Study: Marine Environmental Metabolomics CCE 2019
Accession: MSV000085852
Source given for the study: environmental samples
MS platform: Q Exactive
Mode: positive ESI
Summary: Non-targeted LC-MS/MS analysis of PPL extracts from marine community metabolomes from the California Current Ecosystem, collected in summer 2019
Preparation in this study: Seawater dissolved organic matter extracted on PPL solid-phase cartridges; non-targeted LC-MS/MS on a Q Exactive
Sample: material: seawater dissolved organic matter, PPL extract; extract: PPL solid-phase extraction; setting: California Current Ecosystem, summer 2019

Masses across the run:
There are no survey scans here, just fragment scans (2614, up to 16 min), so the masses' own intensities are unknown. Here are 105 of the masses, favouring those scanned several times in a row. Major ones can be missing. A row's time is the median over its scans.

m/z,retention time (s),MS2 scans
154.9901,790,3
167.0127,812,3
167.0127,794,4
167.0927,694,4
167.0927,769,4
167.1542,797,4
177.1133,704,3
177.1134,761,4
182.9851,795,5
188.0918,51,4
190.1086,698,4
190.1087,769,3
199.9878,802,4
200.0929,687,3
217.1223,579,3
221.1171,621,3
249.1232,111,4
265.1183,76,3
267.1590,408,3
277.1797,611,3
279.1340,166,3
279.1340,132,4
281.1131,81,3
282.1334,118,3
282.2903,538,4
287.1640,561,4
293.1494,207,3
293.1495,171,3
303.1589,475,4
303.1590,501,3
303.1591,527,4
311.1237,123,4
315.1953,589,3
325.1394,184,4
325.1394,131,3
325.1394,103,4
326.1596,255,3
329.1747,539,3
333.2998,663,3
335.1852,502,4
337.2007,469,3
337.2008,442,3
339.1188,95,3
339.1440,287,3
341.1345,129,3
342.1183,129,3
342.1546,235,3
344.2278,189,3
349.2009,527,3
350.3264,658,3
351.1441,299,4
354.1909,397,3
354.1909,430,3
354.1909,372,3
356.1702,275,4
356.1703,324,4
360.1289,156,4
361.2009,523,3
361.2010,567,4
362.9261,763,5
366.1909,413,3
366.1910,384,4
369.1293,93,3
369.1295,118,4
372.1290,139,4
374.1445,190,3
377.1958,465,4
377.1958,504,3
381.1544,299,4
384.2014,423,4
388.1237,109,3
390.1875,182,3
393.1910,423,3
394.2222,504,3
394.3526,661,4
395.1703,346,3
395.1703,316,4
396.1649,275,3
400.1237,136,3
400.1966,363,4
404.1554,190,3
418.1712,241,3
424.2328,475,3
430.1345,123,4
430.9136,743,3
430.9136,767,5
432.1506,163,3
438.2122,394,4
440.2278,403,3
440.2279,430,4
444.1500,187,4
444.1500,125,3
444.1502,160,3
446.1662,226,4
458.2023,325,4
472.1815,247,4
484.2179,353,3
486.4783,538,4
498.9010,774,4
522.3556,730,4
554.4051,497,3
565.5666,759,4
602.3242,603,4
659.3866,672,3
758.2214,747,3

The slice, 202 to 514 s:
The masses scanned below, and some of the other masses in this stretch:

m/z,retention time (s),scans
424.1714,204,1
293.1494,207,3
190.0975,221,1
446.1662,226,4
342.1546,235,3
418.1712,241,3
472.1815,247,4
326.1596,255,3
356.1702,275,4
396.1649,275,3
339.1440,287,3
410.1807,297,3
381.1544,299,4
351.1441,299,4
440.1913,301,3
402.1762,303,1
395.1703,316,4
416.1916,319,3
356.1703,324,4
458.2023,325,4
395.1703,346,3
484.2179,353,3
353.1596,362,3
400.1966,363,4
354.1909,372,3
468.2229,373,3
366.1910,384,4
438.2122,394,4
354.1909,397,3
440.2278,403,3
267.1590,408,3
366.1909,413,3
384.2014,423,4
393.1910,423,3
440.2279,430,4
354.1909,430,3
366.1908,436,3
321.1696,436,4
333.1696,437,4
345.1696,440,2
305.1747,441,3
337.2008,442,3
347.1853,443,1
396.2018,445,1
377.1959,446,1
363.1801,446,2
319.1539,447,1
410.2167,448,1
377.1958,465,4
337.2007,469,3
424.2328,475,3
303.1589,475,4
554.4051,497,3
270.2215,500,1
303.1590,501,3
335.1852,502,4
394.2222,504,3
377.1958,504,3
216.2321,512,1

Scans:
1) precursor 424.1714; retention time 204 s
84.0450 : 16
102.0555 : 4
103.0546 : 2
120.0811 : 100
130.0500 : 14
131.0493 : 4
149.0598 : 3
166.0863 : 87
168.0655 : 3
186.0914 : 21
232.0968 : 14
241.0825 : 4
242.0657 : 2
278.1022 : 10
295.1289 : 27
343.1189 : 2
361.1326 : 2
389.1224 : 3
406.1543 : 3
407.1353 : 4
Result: Ion C19H26N3O8+, likely [M+H]+ of C19H25N3O8; structure open. Estimated probability 1.00. Likely class: Carboxylic acids and derivatives.
Chance of each structure for C19H25N3O8 [M+H]+:
  NC(CCC(=O)NC(CCC(=O)NC(Cc1ccccc1)C(=O)O)C(=O)O)C(=O)O (in silico) (17%)
  NC(CCC(=O)NC(CCC(=O)O)C(=O)NC(Cc1ccccc1)C(=O)O)C(=O)O (in silico) (3%)
  none of these (80%)
Peaks:
  295.1289: C14H19N2O5+ (loss of C5H7NO3)
  278.1022: C14H16NO5+ (loss of C5H10N2O3)
  241.0825: C10H13N2O5+ (loss of C9H13NO3)
  232.0968: C13H14NO3+ (loss of C6H12N2O5)
  186.0914: C12H12NO+
  166.0863: C9H12NO2+
  131.0493: C9H7O+
  130.0500: C5H8NO3+
  120.0811: C8H10N+
  84.0450: C4H6NO+

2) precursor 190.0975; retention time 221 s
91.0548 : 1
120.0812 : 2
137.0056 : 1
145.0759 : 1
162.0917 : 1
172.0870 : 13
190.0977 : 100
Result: The ion is C10H12N3O+. Estimated probability 1.00.
Peaks:
  190.0977: C10H12N3O+ precursor
  172.0870: C10H10N3+ (loss of H2O)
  145.0759: C9H9N2+ (loss of CH3NO)
  120.0812: C8H10N+ (loss of C2H2N2O)
  91.0548: C7H7+ (loss of C3H5N3O)

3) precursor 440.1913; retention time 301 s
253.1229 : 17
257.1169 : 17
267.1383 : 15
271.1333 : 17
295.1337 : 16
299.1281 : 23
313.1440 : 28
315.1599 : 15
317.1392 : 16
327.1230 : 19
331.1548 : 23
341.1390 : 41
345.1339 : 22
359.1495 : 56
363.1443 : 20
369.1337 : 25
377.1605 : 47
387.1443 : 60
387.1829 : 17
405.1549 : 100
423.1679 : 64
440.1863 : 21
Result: Ion C21H30NO9+, likely [M+NH4]+ of C21H26O9; structure open. Estimated probability 0.96.
Peaks:
  405.1549: C21H25O8+ (loss of H2O + NH3)
  387.1443: C21H23O7+ (loss of 2 H2O + NH3)
  377.1605: C20H25O7+ (loss of CH5NO2)
  369.1337: C21H21O6+
  363.1443: C19H23O7+ (loss of C2H7NO2)
  359.1495: C20H23O6+
  345.1339: C19H21O6+
  341.1390: C20H21O5+
  331.1548: C19H23O5+ (loss of C2H7NO4)
  327.1230: C19H19O5+
  317.1392: C18H21O5+ (loss of C3H9NO4)
  315.1599: C19H23O4+ (loss of C2H7NO5)
  313.1440: C19H21O4+
  299.1281: C18H19O4+
  295.1337: C19H19O3+
  271.1333: C17H19O3+ (loss of C4H11NO6)
  267.1383: C18H19O2+

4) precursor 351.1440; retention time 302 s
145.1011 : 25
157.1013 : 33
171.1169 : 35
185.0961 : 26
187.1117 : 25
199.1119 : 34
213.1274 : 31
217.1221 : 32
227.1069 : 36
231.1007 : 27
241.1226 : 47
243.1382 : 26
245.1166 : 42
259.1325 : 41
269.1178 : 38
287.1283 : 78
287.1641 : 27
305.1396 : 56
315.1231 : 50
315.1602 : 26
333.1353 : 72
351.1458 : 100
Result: The ion is C18H23O7+. Estimated probability 1.00.
Peaks:
  351.1458: C18H23O7+ precursor
  333.1353: C18H21O6+ (loss of H2O)
  315.1231: C18H19O5+ (loss of 2 H2O)
  305.1396: C17H21O5+ (loss of CH2O2)
  287.1283: C17H19O4+ (loss of CH2O2 + H2O)
  269.1178: C17H17O3+
  243.1382: C16H19O2+ (loss of C2H4O5)
  241.1226: C16H17O2+ (loss of C2H6O5)
  227.1069: C15H15O2+ (loss of C3H8O5)
  217.1221: C14H17O2+ (loss of C4H6O5)
  213.1274: C15H17O+ (loss of C3H6O6)
  199.1119: C14H15O+ (loss of C4H8O6)
  187.1117: C13H15O+ (loss of C5H8O6)
  185.0961: C13H13O+ (loss of C5H10O6)
  171.1169: C13H15+ (loss of C5H8O7)
  157.1013: C12H13+ (loss of C6H10O7)

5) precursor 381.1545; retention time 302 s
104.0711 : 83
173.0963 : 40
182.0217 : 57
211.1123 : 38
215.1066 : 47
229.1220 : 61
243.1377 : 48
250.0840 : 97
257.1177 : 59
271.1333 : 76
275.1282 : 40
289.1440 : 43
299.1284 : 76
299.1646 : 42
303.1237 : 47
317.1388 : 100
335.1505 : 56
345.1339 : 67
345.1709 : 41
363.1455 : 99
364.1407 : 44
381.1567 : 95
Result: Ion C19H25O8+, likely [M+H]+ of C19H24O8; structure open. Estimated probability 0.97.
Peaks:
  381.1567: C19H25O8+ precursor
  363.1455: C19H23O7+ (loss of H2O)
  345.1339: C19H21O6+ (loss of 2 H2O)
  335.1505: C18H23O6+ (loss of CH2O2)
  317.1388: C18H21O5+ (loss of CH2O2 + H2O)
  303.1237: C17H19O5+ (loss of C2H6O3)
  299.1284: C18H19O4+
  289.1440: C17H21O4+ (loss of C2H4O4)
  275.1282: C16H19O4+ (loss of C3H6O4)
  271.1333: C17H19O3+ (loss of C2H6O5)
  257.1177: C16H17O3+ (loss of C3H8O5)
  250.0840: C13H14O5+•
  243.1377: C16H19O2+ (loss of C3H6O6)
  229.1220: C15H17O2+ (loss of C4H8O6)
  215.1066: C14H15O2+ (loss of C5H10O6)
  211.1123: C15H15O+ (loss of C4H10O7)
  182.0217: C8H6O5+•
  173.0963: C12H13O+

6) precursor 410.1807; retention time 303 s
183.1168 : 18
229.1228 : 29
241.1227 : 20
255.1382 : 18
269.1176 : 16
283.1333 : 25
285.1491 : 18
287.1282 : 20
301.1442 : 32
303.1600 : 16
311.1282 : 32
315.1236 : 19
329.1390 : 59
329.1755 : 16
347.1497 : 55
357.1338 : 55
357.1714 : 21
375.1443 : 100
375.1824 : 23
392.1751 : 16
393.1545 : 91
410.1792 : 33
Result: Ion C20H28NO8+, likely [M+NH4]+ of C20H24O8; structure open. Estimated probability 0.97.
Peaks:
  410.1792: C20H28NO8+ precursor
  393.1545: C20H25O8+ (loss of NH3)
  375.1443: C20H23O7+ (loss of H2O + NH3)
  357.1338: C20H21O6+ (loss of 2 H2O + NH3)
  347.1497: C19H23O6+ (loss of CH5NO2)
  329.1390: C19H21O5+
  315.1236: C18H19O5+
  311.1282: C19H19O4+
  303.1600: C18H23O4+ (loss of C2H5NO4)
  301.1442: C18H21O4+ (loss of C2H7NO4)
  287.1282: C17H19O4+ (loss of C3H9NO4)
  285.1491: C18H21O3+ (loss of C2H7NO5)
  283.1333: C18H19O3+
  269.1176: C17H17O3+
  255.1382: C17H19O2+ (loss of C3H9NO6)
  241.1227: C16H17O2+ (loss of C4H11NO6)
  229.1228: C15H17O2+ (loss of C5H11NO6)
  183.1168: C14H15+

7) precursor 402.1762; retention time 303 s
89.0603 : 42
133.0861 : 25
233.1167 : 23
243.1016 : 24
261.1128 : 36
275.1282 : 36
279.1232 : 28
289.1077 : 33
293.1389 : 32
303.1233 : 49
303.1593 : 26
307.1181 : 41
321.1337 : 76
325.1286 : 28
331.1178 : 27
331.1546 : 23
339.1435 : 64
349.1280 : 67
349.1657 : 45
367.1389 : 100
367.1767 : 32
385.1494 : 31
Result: Ion C18H28NO9+, likely [M+NH4]+ of C18H24O9; structure open. Estimated probability 0.96.
Peaks:
  385.1494: C18H25O9+ (loss of NH3)
  367.1389: C18H23O8+ (loss of H2O + NH3)
  331.1178: C18H19O6+
  325.1286: C16H21O7+ (loss of C2H7NO2)
  321.1337: C17H21O6+
  307.1181: C16H19O6+
  303.1233: C17H19O5+
  293.1389: C16H21O5+ (loss of C2H7NO4)
  289.1077: C16H17O5+
  279.1232: C15H19O5+ (loss of C3H9NO4)
  275.1282: C16H19O4+
  261.1128: C15H17O4+
  243.1016: C15H15O3+
  89.0603: C4H9O2+

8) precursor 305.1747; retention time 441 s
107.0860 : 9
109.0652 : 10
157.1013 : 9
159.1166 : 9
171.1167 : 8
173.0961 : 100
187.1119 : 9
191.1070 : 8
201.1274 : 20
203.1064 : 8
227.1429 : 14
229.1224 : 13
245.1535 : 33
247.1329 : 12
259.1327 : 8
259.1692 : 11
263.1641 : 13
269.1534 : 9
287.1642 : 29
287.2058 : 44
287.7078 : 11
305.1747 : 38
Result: The ion is C18H25O4+. Estimated probability 0.99.
Peaks:
  305.1747: C18H25O4+ precursor
  287.1642: C18H23O3+ (loss of H2O)
  263.1641: C16H23O3+ (loss of C2H2O)
  259.1692: C17H23O2+ (loss of CH2O2)
  259.1327: C16H19O3+ (loss of C2H6O)
  247.1329: C15H19O3+ (loss of C3H6O)
  245.1535: C16H21O2+ (loss of C2H4O2)
  229.1224: C15H17O2+ (loss of C3H8O2)
  227.1429: C16H19O+ (loss of C2H6O3)
  203.1064: C13H15O2+ (loss of C5H10O2)
  201.1274: C14H17O+ (loss of C4H8O3)
  191.1070: C12H15O2+ (loss of C6H10O2)
  187.1119: C13H15O+ (loss of C5H10O3)
  173.0961: C12H13O+ (loss of C6H12O3)
  171.1167: C13H15+ (loss of C5H10O4)
  159.1166: C12H15+ (loss of C6H10O4)
  157.1013: C12H13+ (loss of C6H12O4)
  109.0652: C7H9O+ (loss of C11H16O3)
  107.0860: C8H11+ (loss of C10H14O4)

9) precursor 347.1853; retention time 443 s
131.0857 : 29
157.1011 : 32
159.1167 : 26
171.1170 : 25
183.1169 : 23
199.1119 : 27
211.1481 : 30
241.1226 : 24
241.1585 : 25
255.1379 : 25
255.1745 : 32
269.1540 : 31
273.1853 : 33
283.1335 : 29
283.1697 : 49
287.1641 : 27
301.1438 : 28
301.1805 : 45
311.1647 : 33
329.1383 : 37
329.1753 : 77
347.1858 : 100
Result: The ion is C20H27O5+. Estimated probability 1.00.
Peaks:
  347.1858: C20H27O5+ precursor
  329.1753: C20H25O4+ (loss of H2O)
  311.1647: C20H23O3+ (loss of 2 H2O)
  301.1805: C19H25O3+ (loss of CH2O2)
  301.1438: C18H21O4+ (loss of C2H6O)
  287.1641: C18H23O3+ (loss of C2H4O2)
  283.1697: C19H23O2+ (loss of CH2O2 + H2O)
  283.1335: C18H19O3+
  273.1853: C18H25O2+ (loss of C2H2O3)
  269.1540: C18H21O2+ (loss of C2H6O3)
  255.1745: C18H23O+ (loss of C2H4O4)
  255.1379: C17H19O2+ (loss of C3H8O3)
  241.1585: C17H21O+ (loss of C3H6O4)
  241.1226: C16H17O2+ (loss of C4H10O3)
  211.1481: C16H19+ (loss of C4H8O5)
  199.1119: C14H15O+ (loss of C6H12O4)
  183.1169: C14H15+ (loss of C6H12O5)
  171.1170: C13H15+ (loss of C7H12O5)
  159.1167: C12H15+ (loss of C8H12O5)
  157.1011: C12H13+ (loss of C8H14O5)
  131.0857: C10H11+

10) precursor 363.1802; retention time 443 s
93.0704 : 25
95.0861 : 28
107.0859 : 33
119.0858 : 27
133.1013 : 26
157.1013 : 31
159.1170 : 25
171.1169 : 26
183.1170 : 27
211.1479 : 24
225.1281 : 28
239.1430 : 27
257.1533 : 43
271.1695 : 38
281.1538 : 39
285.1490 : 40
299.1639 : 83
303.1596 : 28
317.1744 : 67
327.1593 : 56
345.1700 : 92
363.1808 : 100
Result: Ion C20H27O6+, likely [M+H]+ of C20H26O6; structure open. Estimated probability 0.95.
Peaks:
  363.1808: C20H27O6+ precursor
  345.1700: C20H25O5+ (loss of H2O)
  327.1593: C20H23O4+ (loss of 2 H2O)
  303.1596: C18H23O4+ (loss of C2H4O2)
  285.1490: C18H21O3+ (loss of C2H6O3)
  281.1538: C19H21O2+
  271.1695: C18H23O2+ (loss of C2H4O4)
  239.1430: C17H19O+ (loss of C3H8O5)
  225.1281: C16H17O+ (loss of C4H10O5)
  211.1479: C16H19+ (loss of C4H8O6)
  183.1170: C14H15+ (loss of C6H12O6)
  171.1169: C13H15+ (loss of C7H12O6)
  159.1170: C12H15+
  157.1013: C12H13+
  119.0858: C9H11+
  107.0859: C8H11+
  95.0861: C7H11+
  93.0704: C7H9+

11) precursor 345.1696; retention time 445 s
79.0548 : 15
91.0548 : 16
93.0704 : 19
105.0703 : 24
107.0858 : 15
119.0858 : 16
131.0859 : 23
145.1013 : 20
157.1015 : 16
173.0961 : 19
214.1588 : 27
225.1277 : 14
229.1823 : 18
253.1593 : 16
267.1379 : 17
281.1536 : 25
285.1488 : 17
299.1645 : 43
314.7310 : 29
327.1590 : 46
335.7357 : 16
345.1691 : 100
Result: The ion is C20H25O5+. Estimated probability 0.99.
Peaks:
  345.1691: C20H25O5+ precursor
  327.1590: C20H23O4+ (loss of H2O)
  299.1645: C19H23O3+ (loss of CH2O2)
  285.1488: C18H21O3+ (loss of C2H4O2)
  281.1536: C19H21O2+ (loss of CH2O2 + H2O)
  267.1379: C18H19O2+ (loss of C2H6O3)
  253.1593: C18H21O+ (loss of C2H4O4)
  225.1277: C16H17O+ (loss of C4H8O4)
  173.0961: C12H13O+ (loss of C8H12O4)
  157.1015: C12H13+ (loss of C8H12O5)
  131.0859: C10H11+
  119.0858: C9H11+
  107.0858: C8H11+
  105.0703: C8H9+
  93.0704: C7H9+
  91.0548: C7H7+
  79.0548: C6H7+

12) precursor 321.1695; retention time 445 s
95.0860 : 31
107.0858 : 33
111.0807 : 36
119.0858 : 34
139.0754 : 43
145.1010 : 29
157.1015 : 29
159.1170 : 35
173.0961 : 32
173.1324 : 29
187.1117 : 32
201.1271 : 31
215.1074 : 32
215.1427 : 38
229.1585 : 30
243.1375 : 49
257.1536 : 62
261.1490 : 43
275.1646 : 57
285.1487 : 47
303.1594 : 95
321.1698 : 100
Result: The ion is C18H25O5+. Estimated probability 1.00.
Peaks:
  321.1698: C18H25O5+ precursor
  303.1594: C18H23O4+ (loss of H2O)
  285.1487: C18H21O3+ (loss of 2 H2O)
  275.1646: C17H23O3+ (loss of CH2O2)
  261.1490: C16H21O3+ (loss of C2H4O2)
  257.1536: C17H21O2+ (loss of CH2O2 + H2O)
  229.1585: C16H21O+ (loss of C2H4O4)
  215.1427: C15H19O+ (loss of C3H6O4)
  215.1074: C14H15O2+ (loss of C4H10O3)
  201.1271: C14H17O+ (loss of C4H8O4)
  187.1117: C13H15O+ (loss of C5H10O4)
  173.1324: C13H17+ (loss of C5H8O5)
  173.0961: C12H13O+ (loss of C6H12O4)
  159.1170: C12H15+ (loss of C6H10O5)
  157.1015: C12H13+ (loss of C6H12O5)
  139.0754: C8H11O2+ (loss of C10H14O3)
  119.0858: C9H11+
  111.0807: C7H11O+
  107.0858: C8H11+
  95.0860: C7H11+

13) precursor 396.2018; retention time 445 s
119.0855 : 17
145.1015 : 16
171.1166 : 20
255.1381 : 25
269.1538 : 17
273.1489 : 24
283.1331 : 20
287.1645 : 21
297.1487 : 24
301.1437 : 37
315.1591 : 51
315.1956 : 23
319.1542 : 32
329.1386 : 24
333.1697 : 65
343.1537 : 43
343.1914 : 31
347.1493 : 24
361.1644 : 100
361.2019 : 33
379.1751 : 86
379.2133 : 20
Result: Ion C20H30NO7+, likely [M+NH4]+ of C20H26O7; structure open. Estimated probability 0.99.
Peaks:
  379.1751: C20H27O7+ (loss of NH3)
  361.1644: C20H25O6+ (loss of H2O + NH3)
  347.1493: C19H23O6+
  333.1697: C19H25O5+ (loss of CH5NO2)
  329.1386: C19H21O5+
  319.1542: C18H23O5+ (loss of C2H7NO2)
  315.1591: C19H23O4+
  301.1437: C18H21O4+
  297.1487: C19H21O3+
  287.1645: C18H23O3+ (loss of C2H7NO4)
  283.1331: C18H19O3+
  273.1489: C17H21O3+ (loss of C3H9NO4)
  269.1538: C18H21O2+
  255.1381: C17H19O2+
  171.1166: C13H15+
  119.0855: C9H11+

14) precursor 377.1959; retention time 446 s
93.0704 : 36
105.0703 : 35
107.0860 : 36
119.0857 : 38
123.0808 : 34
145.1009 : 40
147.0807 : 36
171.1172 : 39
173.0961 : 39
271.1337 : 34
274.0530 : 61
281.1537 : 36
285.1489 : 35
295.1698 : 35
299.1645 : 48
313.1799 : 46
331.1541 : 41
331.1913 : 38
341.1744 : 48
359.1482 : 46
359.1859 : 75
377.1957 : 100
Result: Ion C21H29O6+, likely [M+H]+ of C21H28O6; structure open. Estimated probability 0.92. Likely class: Prenol lipids.
Peaks:
  377.1957: C21H29O6+ precursor
  359.1859: C21H27O5+ (loss of H2O)
  331.1913: C20H27O4+ (loss of CH2O2)
  331.1541: C19H23O5+ (loss of C2H6O)
  313.1799: C20H25O3+ (loss of CH2O2 + H2O)
  299.1645: C19H23O3+ (loss of C2H6O3)
  295.1698: C20H23O2+
  285.1489: C18H21O3+ (loss of C3H8O3)
  281.1537: C19H21O2+
  271.1337: C17H19O3+ (loss of C4H10O3)
  173.0961: C12H13O+
  171.1172: C13H15+
  147.0807: C10H11O+
  123.0808: C8H11O+
  119.0857: C9H11+
  107.0860: C8H11+
  105.0703: C8H9+
  93.0704: C7H9+

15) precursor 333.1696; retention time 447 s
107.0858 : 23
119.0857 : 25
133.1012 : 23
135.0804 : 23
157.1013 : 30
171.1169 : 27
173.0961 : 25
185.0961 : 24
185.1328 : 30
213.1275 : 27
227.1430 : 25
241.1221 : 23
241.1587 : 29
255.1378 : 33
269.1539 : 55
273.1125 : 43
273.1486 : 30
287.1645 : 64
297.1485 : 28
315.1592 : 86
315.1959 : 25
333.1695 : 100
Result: The ion is C19H25O5+. Estimated probability 1.00.
Peaks:
  333.1695: C19H25O5+ precursor
  315.1592: C19H23O4+ (loss of H2O)
  297.1485: C19H21O3+ (loss of 2 H2O)
  287.1645: C18H23O3+ (loss of CH2O2)
  273.1486: C17H21O3+ (loss of C2H4O2)
  273.1125: C16H17O4+ (loss of C3H8O)
  269.1539: C18H21O2+ (loss of CH2O2 + H2O)
  255.1378: C17H19O2+ (loss of C2H6O3)
  241.1587: C17H21O+ (loss of C2H4O4)
  241.1221: C16H17O2+ (loss of C3H8O3)
  227.1430: C16H19O+ (loss of C3H6O4)
  213.1275: C15H17O+ (loss of C4H8O4)
  185.1328: C14H17+ (loss of C5H8O5)
  185.0961: C13H13O+ (loss of C6H12O4)
  173.0961: C12H13O+ (loss of C7H12O4)
  171.1169: C13H15+ (loss of C6H10O5)
  157.1013: C12H13+ (loss of C7H12O5)
  135.0804: C9H11O+ (loss of C10H14O4)
  119.0857: C9H11+
  107.0858: C8H11+

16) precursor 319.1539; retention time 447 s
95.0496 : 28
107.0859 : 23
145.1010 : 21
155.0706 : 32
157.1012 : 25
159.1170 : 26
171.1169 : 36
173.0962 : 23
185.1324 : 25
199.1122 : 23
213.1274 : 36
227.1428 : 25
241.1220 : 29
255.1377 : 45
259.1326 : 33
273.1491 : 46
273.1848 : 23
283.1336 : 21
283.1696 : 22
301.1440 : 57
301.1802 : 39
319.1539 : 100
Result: The ion is C18H23O5+. Estimated probability 1.00.
Peaks:
  319.1539: C18H23O5+ precursor
  301.1440: C18H21O4+ (loss of H2O)
  283.1336: C18H19O3+ (loss of 2 H2O)
  273.1491: C17H21O3+ (loss of CH2O2)
  241.1220: C16H17O2+ (loss of C2H6O3)
  227.1428: C16H19O+ (loss of C2H4O4)
  213.1274: C15H17O+ (loss of C3H6O4)
  199.1122: C14H15O+ (loss of C4H8O4)
  185.1324: C14H17+ (loss of C4H6O5)
  173.0962: C12H13O+ (loss of C6H10O4)
  171.1169: C13H15+ (loss of C5H8O5)
  159.1170: C12H15+ (loss of C6H8O5)
  157.1012: C12H13+ (loss of C6H10O5)
  155.0706: C8H11O3+ (loss of C10H12O2)
  107.0859: C8H11+
  95.0496: C6H7O+

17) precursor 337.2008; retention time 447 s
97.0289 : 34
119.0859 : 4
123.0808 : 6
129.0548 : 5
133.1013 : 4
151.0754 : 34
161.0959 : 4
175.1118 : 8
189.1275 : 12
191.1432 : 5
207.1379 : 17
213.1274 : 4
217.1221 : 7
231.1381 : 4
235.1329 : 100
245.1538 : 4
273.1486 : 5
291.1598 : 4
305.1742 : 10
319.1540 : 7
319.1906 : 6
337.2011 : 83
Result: The ion is C19H29O5+. Estimated probability 1.00.
Peaks:
  337.2011: C19H29O5+ precursor
  319.1906: C19H27O4+ (loss of H2O)
  291.1598: C17H23O4+ (loss of C2H6O)
  273.1486: C17H21O3+
  245.1538: C16H21O2+ (loss of C3H8O3)
  235.1329: C14H19O3+ (loss of C5H10O2)
  231.1381: C15H19O2+ (loss of C4H10O3)
  217.1221: C14H17O2+ (loss of C5H12O3)
  207.1379: C13H19O2+ (loss of C6H10O3)
  191.1432: C13H19O+ (loss of C6H10O4)
  189.1275: C13H17O+ (loss of C6H12O4)
  175.1118: C12H15O+ (loss of C7H14O4)
  161.0959: C11H13O+ (loss of C8H16O4)
  151.0754: C9H11O2+ (loss of C10H18O3)
  129.0548: C6H9O3+
  123.0808: C8H11O+
  119.0859: C9H11+
  97.0289: C5H5O2+

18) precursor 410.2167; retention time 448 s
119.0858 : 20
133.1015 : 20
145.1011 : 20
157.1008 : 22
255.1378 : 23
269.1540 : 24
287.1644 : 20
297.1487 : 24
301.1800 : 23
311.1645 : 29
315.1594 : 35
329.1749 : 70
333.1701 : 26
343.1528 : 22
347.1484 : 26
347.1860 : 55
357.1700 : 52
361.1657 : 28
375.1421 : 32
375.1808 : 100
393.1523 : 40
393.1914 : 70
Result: Ion C21H32NO7+, likely [M+NH4]+ of C21H28O7; structure open. Estimated probability 0.97.
Peaks:
  393.1914: C21H29O7+ (loss of NH3)
  375.1808: C21H27O6+ (loss of H2O + NH3)
  361.1657: C20H25O6+
  357.1700: C21H25O5+ (loss of 2 H2O + NH3)
  347.1860: C20H27O5+ (loss of CH5NO2)
  333.1701: C19H25O5+ (loss of C2H7NO2)
  329.1749: C20H25O4+
  315.1594: C19H23O4+
  311.1645: C20H23O3+
  301.1800: C19H25O3+ (loss of C2H7NO4)
  297.1487: C19H21O3+
  287.1644: C18H23O3+ (loss of C3H9NO4)
  269.1540: C18H21O2+
  157.1008: C12H13+
  119.0858: C9H11+

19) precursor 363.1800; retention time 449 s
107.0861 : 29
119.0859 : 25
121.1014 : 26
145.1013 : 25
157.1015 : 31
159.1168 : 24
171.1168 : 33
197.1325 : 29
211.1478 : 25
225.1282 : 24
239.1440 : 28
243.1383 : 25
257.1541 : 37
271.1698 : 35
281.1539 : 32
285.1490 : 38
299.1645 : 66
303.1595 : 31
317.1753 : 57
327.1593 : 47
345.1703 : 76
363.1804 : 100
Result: The ion is C20H27O6+. Estimated probability 1.00.
Peaks:
  363.1804: C20H27O6+ precursor
  345.1703: C20H25O5+ (loss of H2O)
  327.1593: C20H23O4+ (loss of 2 H2O)
  317.1753: C19H25O4+ (loss of CH2O2)
  303.1595: C18H23O4+ (loss of C2H4O2)
  299.1645: C19H23O3+ (loss of CH2O2 + H2O)
  285.1490: C18H21O3+ (loss of C2H6O3)
  281.1539: C19H21O2+
  271.1698: C18H23O2+ (loss of C2H4O4)
  257.1541: C17H21O2+ (loss of C3H6O4)
  243.1383: C16H19O2+ (loss of C4H8O4)
  239.1440: C17H19O+ (loss of C3H8O5)
  225.1282: C16H17O+ (loss of C4H10O5)
  211.1478: C16H19+ (loss of C4H8O6)
  197.1325: C15H17+ (loss of C5H10O6)
  171.1168: C13H15+ (loss of C7H12O6)
  159.1168: C12H15+
  157.1015: C12H13+
  121.1014: C9H13+
  119.0859: C9H11+
  107.0861: C8H11+

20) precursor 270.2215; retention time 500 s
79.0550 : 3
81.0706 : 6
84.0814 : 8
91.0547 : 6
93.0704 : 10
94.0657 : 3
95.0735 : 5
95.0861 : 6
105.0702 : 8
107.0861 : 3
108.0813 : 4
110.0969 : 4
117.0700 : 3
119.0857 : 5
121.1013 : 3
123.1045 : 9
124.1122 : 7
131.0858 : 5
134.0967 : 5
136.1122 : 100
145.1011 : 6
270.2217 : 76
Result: The ion is C19H28N+. Estimated probability 0.98.
Peaks:
  270.2217: C19H28N+ precursor
  136.1122: C9H14N+ (loss of C10H14)
  134.0967: C9H12N+ (loss of C10H16)
  131.0858: C10H11+ (loss of C9H17N)
  124.1122: C8H14N+ (loss of C11H14)
  119.0857: C9H11+ (loss of C10H17N)
  108.0813: C7H10N+ (loss of C12H18)
  105.0702: C8H9+ (loss of C11H19N)
  95.0861: C7H11+ (loss of C12H17N)
  93.0704: C7H9+ (loss of C12H19N)
  91.0547: C7H7+ (loss of C12H21N)
  84.0814: C5H10N+ (loss of C14H18)
  81.0706: C6H9+ (loss of C13H19N)

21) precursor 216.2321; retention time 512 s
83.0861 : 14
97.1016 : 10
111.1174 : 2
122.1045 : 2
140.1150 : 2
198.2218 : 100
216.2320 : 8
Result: The ion is C13H30NO+. Estimated probability 1.00.
Peaks:
  216.2320: C13H30NO+ precursor
  198.2218: C13H28N+ (loss of H2O)
  97.1016: C7H13+
  83.0861: C6H11+

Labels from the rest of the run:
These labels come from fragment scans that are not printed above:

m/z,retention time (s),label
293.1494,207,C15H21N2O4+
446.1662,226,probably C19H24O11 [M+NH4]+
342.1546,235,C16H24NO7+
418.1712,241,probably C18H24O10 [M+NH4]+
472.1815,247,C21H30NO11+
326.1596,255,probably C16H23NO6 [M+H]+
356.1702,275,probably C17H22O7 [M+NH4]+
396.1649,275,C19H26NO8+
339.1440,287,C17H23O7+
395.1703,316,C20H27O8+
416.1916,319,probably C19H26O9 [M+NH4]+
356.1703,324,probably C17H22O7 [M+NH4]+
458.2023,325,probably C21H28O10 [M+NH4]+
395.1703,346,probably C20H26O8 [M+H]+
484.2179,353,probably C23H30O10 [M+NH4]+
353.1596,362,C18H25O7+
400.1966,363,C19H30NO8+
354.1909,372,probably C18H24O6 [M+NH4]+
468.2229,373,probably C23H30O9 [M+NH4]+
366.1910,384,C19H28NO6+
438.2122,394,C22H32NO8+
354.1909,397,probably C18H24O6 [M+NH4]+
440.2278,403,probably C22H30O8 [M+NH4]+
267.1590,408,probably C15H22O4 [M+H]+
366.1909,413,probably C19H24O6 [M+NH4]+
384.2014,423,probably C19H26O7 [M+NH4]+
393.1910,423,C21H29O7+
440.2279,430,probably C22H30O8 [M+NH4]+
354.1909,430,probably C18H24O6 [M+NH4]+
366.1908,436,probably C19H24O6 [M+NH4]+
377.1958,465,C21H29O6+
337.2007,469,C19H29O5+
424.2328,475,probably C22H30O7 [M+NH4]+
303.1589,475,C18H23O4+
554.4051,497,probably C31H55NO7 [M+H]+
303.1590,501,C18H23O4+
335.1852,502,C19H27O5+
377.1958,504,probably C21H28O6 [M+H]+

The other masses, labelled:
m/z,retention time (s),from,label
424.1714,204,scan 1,probably C19H25N3O8 [M+H]+
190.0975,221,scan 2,C10H12N3O+
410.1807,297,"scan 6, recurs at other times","probably C20H24O8 [M+NH4]+ (perhaps background, or a peak's tail)"
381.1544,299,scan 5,probably C19H24O8 [M+H]+
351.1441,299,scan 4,C18H23O7+
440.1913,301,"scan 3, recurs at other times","probably C21H26O9 [M+NH4]+ (perhaps background, or a peak's tail)"
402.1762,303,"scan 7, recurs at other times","probably C18H24O9 [M+NH4]+ (perhaps background, or a peak's tail)"
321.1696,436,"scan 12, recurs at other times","C18H25O5+ (perhaps background, or a peak's tail)"
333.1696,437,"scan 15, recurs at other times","C19H25O5+ (perhaps background, or a peak's tail)"
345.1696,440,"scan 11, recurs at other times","C20H25O5+ (perhaps background, or a peak's tail)"
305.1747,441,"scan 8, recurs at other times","C18H25O4+ (perhaps background, or a peak's tail)"
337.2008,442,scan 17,C19H29O5+
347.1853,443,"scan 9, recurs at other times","C20H27O5+ (perhaps background, or a peak's tail)"
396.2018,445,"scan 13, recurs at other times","probably C20H26O7 [M+NH4]+ (perhaps background, or a peak's tail)"
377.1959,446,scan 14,probably C21H28O6 [M+H]+
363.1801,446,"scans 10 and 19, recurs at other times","probably C20H26O6 [M+H]+ (perhaps background, or a peak's tail)"
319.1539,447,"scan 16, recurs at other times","C18H23O5+ (perhaps background, or a peak's tail)"
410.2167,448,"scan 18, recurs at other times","probably C21H28O7 [M+NH4]+ (perhaps background, or a peak's tail)"
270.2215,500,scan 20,C19H28N+
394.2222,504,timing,probably [M+NH4]+ of the molecule that gives 377.1958 (C21H28O6)
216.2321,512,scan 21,C13H30NO+

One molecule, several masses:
- At 504 s, 2 masses probably come from one molecule, C21H28O6: 377.1958 [M+H]+ and 394.2222 [M+NH4]+.